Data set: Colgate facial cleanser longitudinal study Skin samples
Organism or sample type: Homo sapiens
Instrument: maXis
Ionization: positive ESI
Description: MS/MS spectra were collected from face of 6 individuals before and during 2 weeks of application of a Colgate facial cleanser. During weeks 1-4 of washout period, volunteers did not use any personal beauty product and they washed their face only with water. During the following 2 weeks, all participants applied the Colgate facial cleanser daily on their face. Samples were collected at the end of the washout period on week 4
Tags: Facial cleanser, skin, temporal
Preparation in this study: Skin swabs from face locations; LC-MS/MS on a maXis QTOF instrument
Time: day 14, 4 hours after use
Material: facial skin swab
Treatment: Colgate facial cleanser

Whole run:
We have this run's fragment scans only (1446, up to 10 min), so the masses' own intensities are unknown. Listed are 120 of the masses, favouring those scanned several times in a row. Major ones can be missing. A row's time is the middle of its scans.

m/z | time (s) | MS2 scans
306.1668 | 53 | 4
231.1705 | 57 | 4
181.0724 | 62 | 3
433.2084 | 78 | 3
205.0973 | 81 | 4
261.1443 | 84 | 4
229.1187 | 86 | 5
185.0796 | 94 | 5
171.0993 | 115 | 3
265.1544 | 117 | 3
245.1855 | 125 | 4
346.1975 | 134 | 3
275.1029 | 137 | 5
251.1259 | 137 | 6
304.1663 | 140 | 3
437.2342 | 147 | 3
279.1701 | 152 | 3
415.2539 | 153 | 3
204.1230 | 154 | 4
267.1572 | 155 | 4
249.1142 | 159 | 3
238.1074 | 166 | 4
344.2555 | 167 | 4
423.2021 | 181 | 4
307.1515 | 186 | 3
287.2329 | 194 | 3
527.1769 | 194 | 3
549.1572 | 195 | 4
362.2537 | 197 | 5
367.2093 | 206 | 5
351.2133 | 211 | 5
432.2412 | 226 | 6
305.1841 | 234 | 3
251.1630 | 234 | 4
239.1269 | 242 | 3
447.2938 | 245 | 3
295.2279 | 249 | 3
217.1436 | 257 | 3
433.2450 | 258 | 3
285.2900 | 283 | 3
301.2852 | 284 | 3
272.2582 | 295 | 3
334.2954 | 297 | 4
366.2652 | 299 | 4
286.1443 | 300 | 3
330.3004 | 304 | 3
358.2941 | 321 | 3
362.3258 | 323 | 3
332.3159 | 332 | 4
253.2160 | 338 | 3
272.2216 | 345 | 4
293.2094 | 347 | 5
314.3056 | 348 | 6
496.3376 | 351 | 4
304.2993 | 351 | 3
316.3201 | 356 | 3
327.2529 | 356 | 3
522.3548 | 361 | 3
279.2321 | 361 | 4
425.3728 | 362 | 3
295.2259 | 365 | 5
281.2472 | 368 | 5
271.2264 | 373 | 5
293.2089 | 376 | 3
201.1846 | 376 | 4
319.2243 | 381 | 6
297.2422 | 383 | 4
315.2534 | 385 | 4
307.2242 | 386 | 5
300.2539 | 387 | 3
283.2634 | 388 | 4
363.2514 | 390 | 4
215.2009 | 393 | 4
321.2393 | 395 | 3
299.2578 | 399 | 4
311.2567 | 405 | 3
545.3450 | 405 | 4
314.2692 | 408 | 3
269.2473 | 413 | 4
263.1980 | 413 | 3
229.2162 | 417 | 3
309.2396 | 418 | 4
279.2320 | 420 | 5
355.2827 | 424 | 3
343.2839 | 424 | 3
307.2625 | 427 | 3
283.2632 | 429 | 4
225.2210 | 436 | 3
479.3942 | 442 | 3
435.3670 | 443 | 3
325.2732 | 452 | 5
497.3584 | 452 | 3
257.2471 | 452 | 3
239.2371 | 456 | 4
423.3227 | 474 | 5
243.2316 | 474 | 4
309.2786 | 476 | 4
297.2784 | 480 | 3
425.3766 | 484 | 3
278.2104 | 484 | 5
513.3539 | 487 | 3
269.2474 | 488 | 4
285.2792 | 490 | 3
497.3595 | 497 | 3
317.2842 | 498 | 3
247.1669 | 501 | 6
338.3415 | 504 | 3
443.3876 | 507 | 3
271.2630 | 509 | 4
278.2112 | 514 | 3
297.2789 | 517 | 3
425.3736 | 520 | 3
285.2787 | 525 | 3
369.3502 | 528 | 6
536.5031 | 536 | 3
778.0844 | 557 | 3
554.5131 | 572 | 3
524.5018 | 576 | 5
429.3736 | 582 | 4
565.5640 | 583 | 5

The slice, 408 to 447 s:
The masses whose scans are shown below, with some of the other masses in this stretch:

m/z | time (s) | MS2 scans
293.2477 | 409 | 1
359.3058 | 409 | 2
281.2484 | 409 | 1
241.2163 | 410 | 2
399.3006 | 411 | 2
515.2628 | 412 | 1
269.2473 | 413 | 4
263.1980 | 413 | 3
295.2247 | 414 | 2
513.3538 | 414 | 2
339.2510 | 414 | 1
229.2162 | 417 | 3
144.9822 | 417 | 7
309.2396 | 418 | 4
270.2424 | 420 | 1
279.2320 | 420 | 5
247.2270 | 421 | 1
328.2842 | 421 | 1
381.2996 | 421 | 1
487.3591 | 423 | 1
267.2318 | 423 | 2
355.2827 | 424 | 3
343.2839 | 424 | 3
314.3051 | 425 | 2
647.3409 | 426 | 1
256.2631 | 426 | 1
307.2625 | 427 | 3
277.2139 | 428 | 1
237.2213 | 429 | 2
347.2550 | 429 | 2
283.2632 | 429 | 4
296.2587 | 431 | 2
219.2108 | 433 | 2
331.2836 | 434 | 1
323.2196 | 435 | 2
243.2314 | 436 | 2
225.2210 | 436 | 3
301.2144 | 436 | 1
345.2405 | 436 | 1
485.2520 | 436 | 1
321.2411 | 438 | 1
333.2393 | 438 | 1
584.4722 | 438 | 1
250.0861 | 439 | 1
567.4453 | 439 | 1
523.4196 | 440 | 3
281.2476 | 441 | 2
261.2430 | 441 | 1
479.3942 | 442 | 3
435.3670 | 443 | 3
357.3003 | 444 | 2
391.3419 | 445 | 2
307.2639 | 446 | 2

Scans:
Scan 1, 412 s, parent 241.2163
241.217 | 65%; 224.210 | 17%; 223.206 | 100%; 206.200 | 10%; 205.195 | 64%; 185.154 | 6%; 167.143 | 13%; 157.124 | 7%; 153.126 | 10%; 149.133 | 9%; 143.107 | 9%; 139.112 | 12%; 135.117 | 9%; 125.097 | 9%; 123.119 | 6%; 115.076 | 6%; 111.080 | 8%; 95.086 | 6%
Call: Likely formula C15H28O2 ([M+H]+, ion C15H29O2+).
Peaks: 241.217 C15H29O2+ precursor; 223.206 C15H27O+ (loss of H2O); 205.195 C15H25+ (loss of 2 H2O); 185.154 C11H21O2+ (loss of C4H8); 167.143 C11H19O+ (loss of C4H10O); 143.107 C8H15O2+ (loss of C7H14); 139.112 C9H15O+; 125.097 C8H13O+; 115.076 C6H11O2+; 111.080 C7H11O+; 95.086 C7H11+

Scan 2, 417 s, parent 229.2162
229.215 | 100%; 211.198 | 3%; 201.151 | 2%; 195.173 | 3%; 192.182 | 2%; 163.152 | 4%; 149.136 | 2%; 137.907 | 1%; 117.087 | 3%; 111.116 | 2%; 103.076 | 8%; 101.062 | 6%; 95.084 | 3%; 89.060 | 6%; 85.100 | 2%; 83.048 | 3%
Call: Likely formula C14H28O2 ([M+H]+, ion C14H29O2+).
Peaks: 229.215 C14H29O2+ precursor; 195.173 C13H23O+; 111.116 C8H15+; 103.076 C5H11O2+; 95.084 C7H11+; 85.100 C6H13+; 83.048 C5H7O+
Ranked candidates for C14H28O2 [M+H]+: 0.22 Ethyl dodecanoate, CCCCCCCCCCCC(=O)OCC; 0.15 Dodecyl acetate, CCCCCCCCCCCCOC(C)=O; 0.12 Methyl tridecanoate, CCCCCCCCCCCCC(=O)OC; 0.51 something else

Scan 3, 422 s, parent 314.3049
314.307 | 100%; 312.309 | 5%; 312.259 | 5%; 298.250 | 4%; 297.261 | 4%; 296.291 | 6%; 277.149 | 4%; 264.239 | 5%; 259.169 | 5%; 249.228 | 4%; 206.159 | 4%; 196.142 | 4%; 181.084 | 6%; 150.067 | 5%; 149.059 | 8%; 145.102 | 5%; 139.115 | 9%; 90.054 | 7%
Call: Ion formula probably C19H40NO2+.

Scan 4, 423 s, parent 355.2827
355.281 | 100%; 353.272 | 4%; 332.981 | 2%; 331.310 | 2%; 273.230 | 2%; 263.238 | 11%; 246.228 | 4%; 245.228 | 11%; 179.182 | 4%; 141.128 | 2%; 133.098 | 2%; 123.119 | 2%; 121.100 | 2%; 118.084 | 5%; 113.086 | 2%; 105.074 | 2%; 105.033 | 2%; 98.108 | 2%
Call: Likely formula C21H38O4 ([M+H]+, ion C21H39O4+).

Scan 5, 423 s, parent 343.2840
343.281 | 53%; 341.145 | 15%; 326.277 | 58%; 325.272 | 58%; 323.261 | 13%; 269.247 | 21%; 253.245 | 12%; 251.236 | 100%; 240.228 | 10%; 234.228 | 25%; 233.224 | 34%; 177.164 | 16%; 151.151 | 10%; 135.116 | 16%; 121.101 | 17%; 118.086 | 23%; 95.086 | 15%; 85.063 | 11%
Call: Tentatively the lipid MG 17:1 (C20H38O4, [M+H]+). This scan alone may not settle the call.
Peaks: 343.281 C20H39O4+ precursor; 325.272 C20H37O3+ (loss of H2O); 269.247 C17H33O2+ (loss of C3H6O2); 251.236 C17H31O+ (loss of C3H8O3); 177.164 C13H21+; 135.116 C10H15+; 121.101 C9H13+; 95.086 C7H11+

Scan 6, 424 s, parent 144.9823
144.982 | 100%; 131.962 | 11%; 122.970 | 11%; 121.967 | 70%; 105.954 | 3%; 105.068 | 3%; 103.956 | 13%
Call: Ion formula probably C5H2N2NaS+. This scan alone may not settle the call. Some main peaks are unassigned, so the spectrum may be mixed.

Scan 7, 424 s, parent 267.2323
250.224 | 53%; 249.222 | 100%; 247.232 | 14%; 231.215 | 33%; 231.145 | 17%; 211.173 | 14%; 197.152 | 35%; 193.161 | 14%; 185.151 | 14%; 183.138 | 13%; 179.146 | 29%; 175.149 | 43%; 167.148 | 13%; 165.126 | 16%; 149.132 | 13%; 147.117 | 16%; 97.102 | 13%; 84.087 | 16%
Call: Likely formula C17H30O2 ([M+H]+, ion C17H31O2+). Some main peaks are unassigned, so the spectrum may be mixed.

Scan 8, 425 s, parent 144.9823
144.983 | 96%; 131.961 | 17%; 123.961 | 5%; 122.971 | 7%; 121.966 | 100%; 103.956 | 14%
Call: Ion formula probably C5H2N2NaS+. This scan alone may not settle the call. Some main peaks are unassigned, so the spectrum may be mixed.

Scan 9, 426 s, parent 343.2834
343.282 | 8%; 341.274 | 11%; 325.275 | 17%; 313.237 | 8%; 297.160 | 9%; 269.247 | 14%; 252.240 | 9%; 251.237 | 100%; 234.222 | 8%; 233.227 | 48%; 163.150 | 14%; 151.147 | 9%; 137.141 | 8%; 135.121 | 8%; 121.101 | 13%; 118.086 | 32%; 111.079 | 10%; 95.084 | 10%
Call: Likely the lipid MG 17:1 (C20H38O4, [M+H]+).
Peaks: 343.282 C20H39O4+ precursor; 325.275 C20H37O3+ (loss of H2O); 313.237 C18H33O4+ (loss of C2H6); 269.247 C17H33O2+ (loss of C3H6O2); 251.237 C17H31O+ (loss of C3H8O3); 233.227 C17H29+; 151.147 C11H19+; 121.101 C9H13+; 95.084 C7H11+

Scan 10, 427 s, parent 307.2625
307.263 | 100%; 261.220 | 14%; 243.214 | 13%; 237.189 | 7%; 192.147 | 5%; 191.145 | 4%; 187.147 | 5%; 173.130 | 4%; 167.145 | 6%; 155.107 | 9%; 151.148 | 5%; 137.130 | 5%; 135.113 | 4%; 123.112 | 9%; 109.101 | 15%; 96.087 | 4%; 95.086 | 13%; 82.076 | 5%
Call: Composition C20H35O2+; not identified further.

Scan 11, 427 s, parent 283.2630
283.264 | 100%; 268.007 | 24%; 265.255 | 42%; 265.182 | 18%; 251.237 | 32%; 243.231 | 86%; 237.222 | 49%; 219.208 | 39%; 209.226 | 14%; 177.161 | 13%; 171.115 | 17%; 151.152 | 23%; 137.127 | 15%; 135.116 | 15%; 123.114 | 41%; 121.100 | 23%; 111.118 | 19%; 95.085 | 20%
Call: Composition C18H35O2+; not identified further.
Peaks: 283.264 C18H35O2+ precursor; 251.237 C17H31O+ (loss of CH4O); 243.231 C15H31O2+ (loss of C3H4); 237.222 C16H29O+ (loss of C2H6O); 209.226 C15H29+ (loss of C3H6O2); 135.116 C10H15+; 121.100 C9H13+; 111.118 C8H15+; 95.085 C7H11+

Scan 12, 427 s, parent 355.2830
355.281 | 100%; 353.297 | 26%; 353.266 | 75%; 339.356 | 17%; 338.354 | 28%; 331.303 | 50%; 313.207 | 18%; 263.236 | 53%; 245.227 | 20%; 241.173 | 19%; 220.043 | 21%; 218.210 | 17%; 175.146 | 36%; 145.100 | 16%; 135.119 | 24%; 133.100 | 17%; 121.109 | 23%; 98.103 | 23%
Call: Ion formula probably C21H39O4+. Some main peaks are unassigned, so the spectrum may be mixed.

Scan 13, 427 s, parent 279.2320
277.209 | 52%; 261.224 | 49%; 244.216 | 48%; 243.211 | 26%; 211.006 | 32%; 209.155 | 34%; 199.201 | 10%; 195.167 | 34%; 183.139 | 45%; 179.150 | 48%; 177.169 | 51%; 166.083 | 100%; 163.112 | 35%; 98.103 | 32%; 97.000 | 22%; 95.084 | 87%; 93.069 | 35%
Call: Likely formula C18H30O2 ([M+H]+, ion C18H31O2+).

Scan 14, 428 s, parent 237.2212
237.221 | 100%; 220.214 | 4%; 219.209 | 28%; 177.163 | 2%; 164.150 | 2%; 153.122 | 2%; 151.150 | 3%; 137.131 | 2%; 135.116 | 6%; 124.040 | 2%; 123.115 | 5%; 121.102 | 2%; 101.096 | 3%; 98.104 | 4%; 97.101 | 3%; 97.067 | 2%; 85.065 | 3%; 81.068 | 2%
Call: Composition C16H29O+; not identified further.
Peaks: 237.221 C16H29O+ precursor; 219.209 C16H27+ (loss of H2O); 177.163 C13H21+ (loss of C3H8O); 137.131 C10H17+; 135.116 C10H15+; 121.102 C9H13+; 101.096 C6H13O+; 97.101 C7H13+; 85.065 C5H9O+

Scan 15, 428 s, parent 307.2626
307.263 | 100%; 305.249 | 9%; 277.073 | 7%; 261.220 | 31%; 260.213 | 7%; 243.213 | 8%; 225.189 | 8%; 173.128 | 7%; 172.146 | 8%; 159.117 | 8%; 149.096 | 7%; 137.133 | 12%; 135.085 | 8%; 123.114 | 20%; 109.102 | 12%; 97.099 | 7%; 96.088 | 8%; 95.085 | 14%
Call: Composition C20H35O2+; not identified further.

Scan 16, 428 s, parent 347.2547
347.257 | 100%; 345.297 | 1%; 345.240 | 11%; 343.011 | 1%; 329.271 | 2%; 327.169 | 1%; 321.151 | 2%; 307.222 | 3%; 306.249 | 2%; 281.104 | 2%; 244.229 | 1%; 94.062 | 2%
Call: Composition C20H36NaO3+; not identified further. This ion alone may not settle the call.

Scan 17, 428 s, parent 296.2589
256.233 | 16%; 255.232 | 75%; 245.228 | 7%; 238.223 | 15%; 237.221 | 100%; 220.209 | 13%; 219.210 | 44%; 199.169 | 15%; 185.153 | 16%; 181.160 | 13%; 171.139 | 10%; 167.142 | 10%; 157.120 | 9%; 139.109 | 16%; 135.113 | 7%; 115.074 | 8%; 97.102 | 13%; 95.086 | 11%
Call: Ion formula probably C18H34NO2+. This ion alone may not settle the call.
Peaks: 255.232 C16H31O2+ (loss of C2H3N); 237.221 C16H29O+ (loss of C2H5NO); 219.210 C16H27+ (loss of C2H7NO2); 199.169 C12H23O2+ (loss of C6H11N); 185.153 C11H21O2+; 171.139 C10H19O2+; 167.142 C11H19O+; 97.102 C7H13+; 95.086 C7H11+

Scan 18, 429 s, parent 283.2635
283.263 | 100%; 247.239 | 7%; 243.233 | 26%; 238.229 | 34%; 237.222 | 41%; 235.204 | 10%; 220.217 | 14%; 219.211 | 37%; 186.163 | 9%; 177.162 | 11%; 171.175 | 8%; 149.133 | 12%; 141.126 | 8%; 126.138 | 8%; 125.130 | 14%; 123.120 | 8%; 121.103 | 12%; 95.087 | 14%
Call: Composition C18H35O2+; not identified further.
Peaks: 283.263 C18H35O2+ precursor; 243.233 C15H31O2+ (loss of C3H4); 237.222 C16H29O+ (loss of C2H6O); 235.204 C16H27O+; 219.211 C16H27+; 171.175 C11H23O+; 149.133 C11H17+; 141.126 C9H17O+

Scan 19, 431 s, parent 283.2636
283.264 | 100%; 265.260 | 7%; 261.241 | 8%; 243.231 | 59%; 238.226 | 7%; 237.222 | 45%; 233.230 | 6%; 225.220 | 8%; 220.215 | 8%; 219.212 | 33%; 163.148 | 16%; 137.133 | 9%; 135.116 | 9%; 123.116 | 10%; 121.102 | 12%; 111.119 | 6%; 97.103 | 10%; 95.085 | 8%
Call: Composition C18H35O2+; not identified further. Class: Fatty Acyls.
Peaks: 283.264 C18H35O2+ precursor; 243.231 C15H31O2+ (loss of C3H4); 237.222 C16H29O+ (loss of C2H6O); 225.220 C15H29O+ (loss of C3H6O); 137.133 C10H17+; 135.116 C10H15+; 123.116 C9H15+; 121.102 C9H13+; 95.085 C7H11+

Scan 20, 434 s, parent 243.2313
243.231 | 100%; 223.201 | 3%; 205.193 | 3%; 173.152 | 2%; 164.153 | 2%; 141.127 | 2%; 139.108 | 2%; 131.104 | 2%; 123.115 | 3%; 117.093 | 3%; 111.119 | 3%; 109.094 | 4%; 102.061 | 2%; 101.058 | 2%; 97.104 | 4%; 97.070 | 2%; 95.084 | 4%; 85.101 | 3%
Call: Composition C15H31O2+; not identified further.

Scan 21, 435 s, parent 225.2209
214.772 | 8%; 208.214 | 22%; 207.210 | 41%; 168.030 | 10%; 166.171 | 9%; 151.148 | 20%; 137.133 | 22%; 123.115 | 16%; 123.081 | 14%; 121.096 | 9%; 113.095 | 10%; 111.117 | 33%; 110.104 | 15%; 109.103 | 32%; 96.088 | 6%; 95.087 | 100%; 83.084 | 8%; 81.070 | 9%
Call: Composition C15H29O+; not identified further.
Peaks: 207.210 C15H27+ (loss of H2O); 151.148 C11H19+ (loss of C4H10O); 137.133 C10H17+ (loss of C5H12O); 113.095 C7H13O+; 111.117 C8H15+; 95.087 C7H11+; 83.084 C6H11+; 81.070 C6H9+

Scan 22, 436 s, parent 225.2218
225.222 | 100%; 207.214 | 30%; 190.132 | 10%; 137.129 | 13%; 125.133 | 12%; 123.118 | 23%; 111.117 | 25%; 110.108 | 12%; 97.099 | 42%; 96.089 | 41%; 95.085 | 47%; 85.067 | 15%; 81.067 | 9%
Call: Composition C15H29O+; not identified further. This scan alone may not settle the call.

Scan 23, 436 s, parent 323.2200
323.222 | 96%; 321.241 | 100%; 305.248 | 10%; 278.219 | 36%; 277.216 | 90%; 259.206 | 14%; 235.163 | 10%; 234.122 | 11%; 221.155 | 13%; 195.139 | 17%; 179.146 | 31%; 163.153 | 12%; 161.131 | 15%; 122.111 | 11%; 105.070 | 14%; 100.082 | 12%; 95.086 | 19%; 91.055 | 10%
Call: Ion formula probably C19H31O4+.

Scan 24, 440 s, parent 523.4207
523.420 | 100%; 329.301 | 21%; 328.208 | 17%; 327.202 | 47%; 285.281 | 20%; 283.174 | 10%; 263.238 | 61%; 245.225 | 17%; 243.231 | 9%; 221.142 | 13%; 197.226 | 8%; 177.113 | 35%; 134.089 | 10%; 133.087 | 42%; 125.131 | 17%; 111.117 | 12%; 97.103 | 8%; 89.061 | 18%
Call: Likely formula C28H58O8 ([M+H]+, ion C28H59O8+). This scan alone may not settle the call.
Peaks: 523.420 C28H59O8+ precursor; 327.202 C14H31O8+; 285.281 C18H37O2+; 283.174 C12H27O7+; 263.238 C18H31O+; 245.225 C18H29+; 243.231 C15H31O2+; 197.226 C14H29+; 125.131 C9H17+; 111.117 C8H15+
Ranked candidates for C28H58O8 [M+H]+: 0.27 CCCCCCCCCCCCCCOCCOCCOCCOCCOCCOCCOCCO; 0.04 CCCCCCCCOCCOCCOCCOCCOCCOCCOCCOCCCCCC; 0.03 CC(C)(C)OCCCCCCCCCCCCOCCOCCOCCOCCOCCOCCO; 0.66 something else

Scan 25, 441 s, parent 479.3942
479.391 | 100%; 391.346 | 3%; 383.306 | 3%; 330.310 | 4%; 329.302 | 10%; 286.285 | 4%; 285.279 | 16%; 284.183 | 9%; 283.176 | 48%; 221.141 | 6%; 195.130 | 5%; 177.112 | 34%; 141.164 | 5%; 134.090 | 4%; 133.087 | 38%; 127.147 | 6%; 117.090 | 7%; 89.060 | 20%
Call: Likely formula C26H54O7 ([M+H]+, ion C26H55O7+). Class: Organooxygen compounds.
Peaks: 479.391 C26H55O7+ precursor; 329.302 C20H41O3+; 285.279 C18H37O2+; 283.176 C12H27O7+; 141.164 C10H21+; 127.147 C9H19+; 117.090 C6H13O2+
Ranked candidates for C26H54O7 [M+H]+: 0.47 3,6,9,12,15,18-Hexaoxadotriacontan-1-ol, CCCCCCCCCCCCCCOCCOCCOCCOCCOCCOCCO; 0.53 something else

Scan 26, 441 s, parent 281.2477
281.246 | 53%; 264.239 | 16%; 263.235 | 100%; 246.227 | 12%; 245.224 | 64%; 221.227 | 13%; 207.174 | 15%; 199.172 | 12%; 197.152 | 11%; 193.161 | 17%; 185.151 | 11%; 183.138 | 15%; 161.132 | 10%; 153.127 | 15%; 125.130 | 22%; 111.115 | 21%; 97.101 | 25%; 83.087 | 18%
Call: Likely formula C18H32O2 ([M+H]+, ion C18H33O2+). Class: Fatty Acyls.
Peaks: 281.246 C18H33O2+ precursor; 263.235 C18H31O+ (loss of H2O); 245.224 C18H29+ (loss of 2 H2O); 221.227 C16H29+ (loss of C2H4O2); 207.174 C14H23O+ (loss of C4H10O); 197.152 C12H21O2+ (loss of C6H12); 183.138 C11H19O2+ (loss of C7H14); 153.127 C10H17O+; 97.101 C7H13+; 83.087 C6H11+

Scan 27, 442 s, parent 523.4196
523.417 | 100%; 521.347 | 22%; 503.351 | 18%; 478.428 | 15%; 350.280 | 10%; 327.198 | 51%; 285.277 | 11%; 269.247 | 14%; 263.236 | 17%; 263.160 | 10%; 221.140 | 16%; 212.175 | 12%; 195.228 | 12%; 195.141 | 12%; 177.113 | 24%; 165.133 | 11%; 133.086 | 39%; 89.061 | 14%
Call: Likely formula C28H58O8 ([M+H]+, ion C28H59O8+).

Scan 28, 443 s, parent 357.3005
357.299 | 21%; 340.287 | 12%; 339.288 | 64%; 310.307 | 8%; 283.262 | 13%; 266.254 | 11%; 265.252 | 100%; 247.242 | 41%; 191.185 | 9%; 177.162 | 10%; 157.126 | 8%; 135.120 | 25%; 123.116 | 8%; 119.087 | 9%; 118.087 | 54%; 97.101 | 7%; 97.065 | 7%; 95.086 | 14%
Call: Likely formula C21H40O4 ([M+H]+, ion C21H41O4+). Class: Glycerolipids.
Peaks: 357.299 C21H41O4+ precursor; 339.288 C21H39O3+ (loss of H2O); 283.262 C18H35O2+ (loss of C3H6O2); 265.252 C18H33O+ (loss of C3H8O3); 247.242 C18H31+; 177.162 C13H21+; 123.116 C9H15+; 97.101 C7H13+; 97.065 C6H9O+; 95.086 C7H11+

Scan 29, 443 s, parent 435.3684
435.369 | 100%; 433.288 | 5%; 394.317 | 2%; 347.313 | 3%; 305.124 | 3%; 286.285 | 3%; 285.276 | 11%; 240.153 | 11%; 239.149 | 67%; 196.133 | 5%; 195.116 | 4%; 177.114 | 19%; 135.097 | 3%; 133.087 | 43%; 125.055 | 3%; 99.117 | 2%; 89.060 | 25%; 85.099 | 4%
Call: Likely formula C24H50O6 ([M+H]+, ion C24H51O6+). This scan alone may not settle the call.
Peaks: 435.369 C24H51O6+ precursor; 347.313 C20H43O4+ (loss of C4H8O2); 285.276 C18H37O2+; 239.149 C10H23O6+
Ranked candidates for C24H50O6 [M+H]+: 0.31 CCCCCCCCCCCCCCOCCOCCOCCOCCOCCO; 0.13 CCCCCCCCOCCOCCOCCOCCOCCOCCCCCC; 0.04 CCCCCCCOCCOCCOCCOCCOCCOCCCCCCC; 0.52 something else

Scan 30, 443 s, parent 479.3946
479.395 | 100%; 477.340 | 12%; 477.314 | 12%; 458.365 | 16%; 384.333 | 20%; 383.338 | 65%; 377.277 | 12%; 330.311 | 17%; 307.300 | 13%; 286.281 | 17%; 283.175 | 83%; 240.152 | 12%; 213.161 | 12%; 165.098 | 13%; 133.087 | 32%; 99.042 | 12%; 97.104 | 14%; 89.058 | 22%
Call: Ion formula probably C26H55O7+.

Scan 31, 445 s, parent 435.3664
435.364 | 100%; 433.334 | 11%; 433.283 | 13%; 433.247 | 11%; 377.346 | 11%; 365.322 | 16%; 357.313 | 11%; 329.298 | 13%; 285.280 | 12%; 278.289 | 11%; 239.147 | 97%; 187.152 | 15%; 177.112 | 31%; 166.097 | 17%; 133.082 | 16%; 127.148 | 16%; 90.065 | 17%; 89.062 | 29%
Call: Likely formula C24H50O6 ([M+H]+, ion C24H51O6+).

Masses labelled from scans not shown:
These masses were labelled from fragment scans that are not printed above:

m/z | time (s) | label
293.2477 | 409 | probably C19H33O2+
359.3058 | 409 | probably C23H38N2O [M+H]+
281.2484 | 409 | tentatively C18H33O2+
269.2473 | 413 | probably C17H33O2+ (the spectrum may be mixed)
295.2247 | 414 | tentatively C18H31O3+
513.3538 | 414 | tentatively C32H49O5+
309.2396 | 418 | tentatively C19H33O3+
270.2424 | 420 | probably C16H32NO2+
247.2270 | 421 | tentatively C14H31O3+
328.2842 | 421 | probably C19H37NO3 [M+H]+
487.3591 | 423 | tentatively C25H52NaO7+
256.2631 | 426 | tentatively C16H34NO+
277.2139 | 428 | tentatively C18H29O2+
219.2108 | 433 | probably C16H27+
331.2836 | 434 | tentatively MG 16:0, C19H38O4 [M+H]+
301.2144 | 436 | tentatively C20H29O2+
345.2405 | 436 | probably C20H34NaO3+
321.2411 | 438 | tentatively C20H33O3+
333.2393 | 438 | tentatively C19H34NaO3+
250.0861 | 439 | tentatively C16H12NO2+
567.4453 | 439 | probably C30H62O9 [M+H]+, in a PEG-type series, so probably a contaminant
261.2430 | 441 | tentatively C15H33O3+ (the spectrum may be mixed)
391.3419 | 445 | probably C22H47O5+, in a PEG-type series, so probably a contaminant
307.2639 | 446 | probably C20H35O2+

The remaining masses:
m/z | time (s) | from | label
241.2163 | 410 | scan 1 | probably C15H28O2 [M+H]+
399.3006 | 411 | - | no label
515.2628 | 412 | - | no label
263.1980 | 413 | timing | probably [M+Na]+ of the molecule that gives 241.2163 (C15H28O2)
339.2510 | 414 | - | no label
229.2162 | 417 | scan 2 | probably C14H28O2 [M+H]+
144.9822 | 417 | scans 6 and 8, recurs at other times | tentatively C5H2N2NaS+ (the spectrum may be mixed) (perhaps background, or a peak's tail)
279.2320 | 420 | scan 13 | probably C18H30O2 [M+H]+
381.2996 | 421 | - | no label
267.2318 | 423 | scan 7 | probably C17H30O2 [M+H]+ (the spectrum may be mixed)
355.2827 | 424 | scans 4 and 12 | probably C21H38O4 [M+H]+
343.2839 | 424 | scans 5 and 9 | likely MG 17:1, C20H38O4 [M+H]+
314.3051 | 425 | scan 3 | tentatively C19H40NO2+
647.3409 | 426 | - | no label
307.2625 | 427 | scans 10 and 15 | probably C20H35O2+
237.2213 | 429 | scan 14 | C16H29O+
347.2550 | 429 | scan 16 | probably C20H36NaO3+
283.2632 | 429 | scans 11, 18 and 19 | C18H35O2+
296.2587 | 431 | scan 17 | tentatively C18H34NO2+
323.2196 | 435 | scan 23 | tentatively C19H31O4+
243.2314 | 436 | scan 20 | probably C15H31O2+
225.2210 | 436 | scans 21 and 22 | C15H29O+
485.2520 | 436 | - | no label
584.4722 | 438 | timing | probably [M+NH4]+ of the molecule that gives 567.4453 (C30H62O9), in a PEG-type series, so probably a contaminant
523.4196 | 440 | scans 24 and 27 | probably C28H58O8 [M+H]+, in a PEG-type series, so probably a contaminant
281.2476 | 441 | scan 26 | probably C18H32O2 [M+H]+
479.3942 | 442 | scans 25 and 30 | probably C26H54O7 [M+H]+, in a PEG-type series, so probably a contaminant
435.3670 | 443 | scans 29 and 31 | probably C24H50O6 [M+H]+, in a PEG-type series, so probably a contaminant
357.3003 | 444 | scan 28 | probably C21H40O4 [M+H]+

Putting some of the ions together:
- At 410 s, 2 masses probably come from one molecule, C15H28O2: 241.2163 [M+H]+ and 263.1980 [M+Na]+.
- At 439 s, 2 masses probably come from one molecule, C30H62O9, in a PEG-type series, so probably a contaminant: 567.4453 [M+H]+ and 584.4722 [M+NH4]+.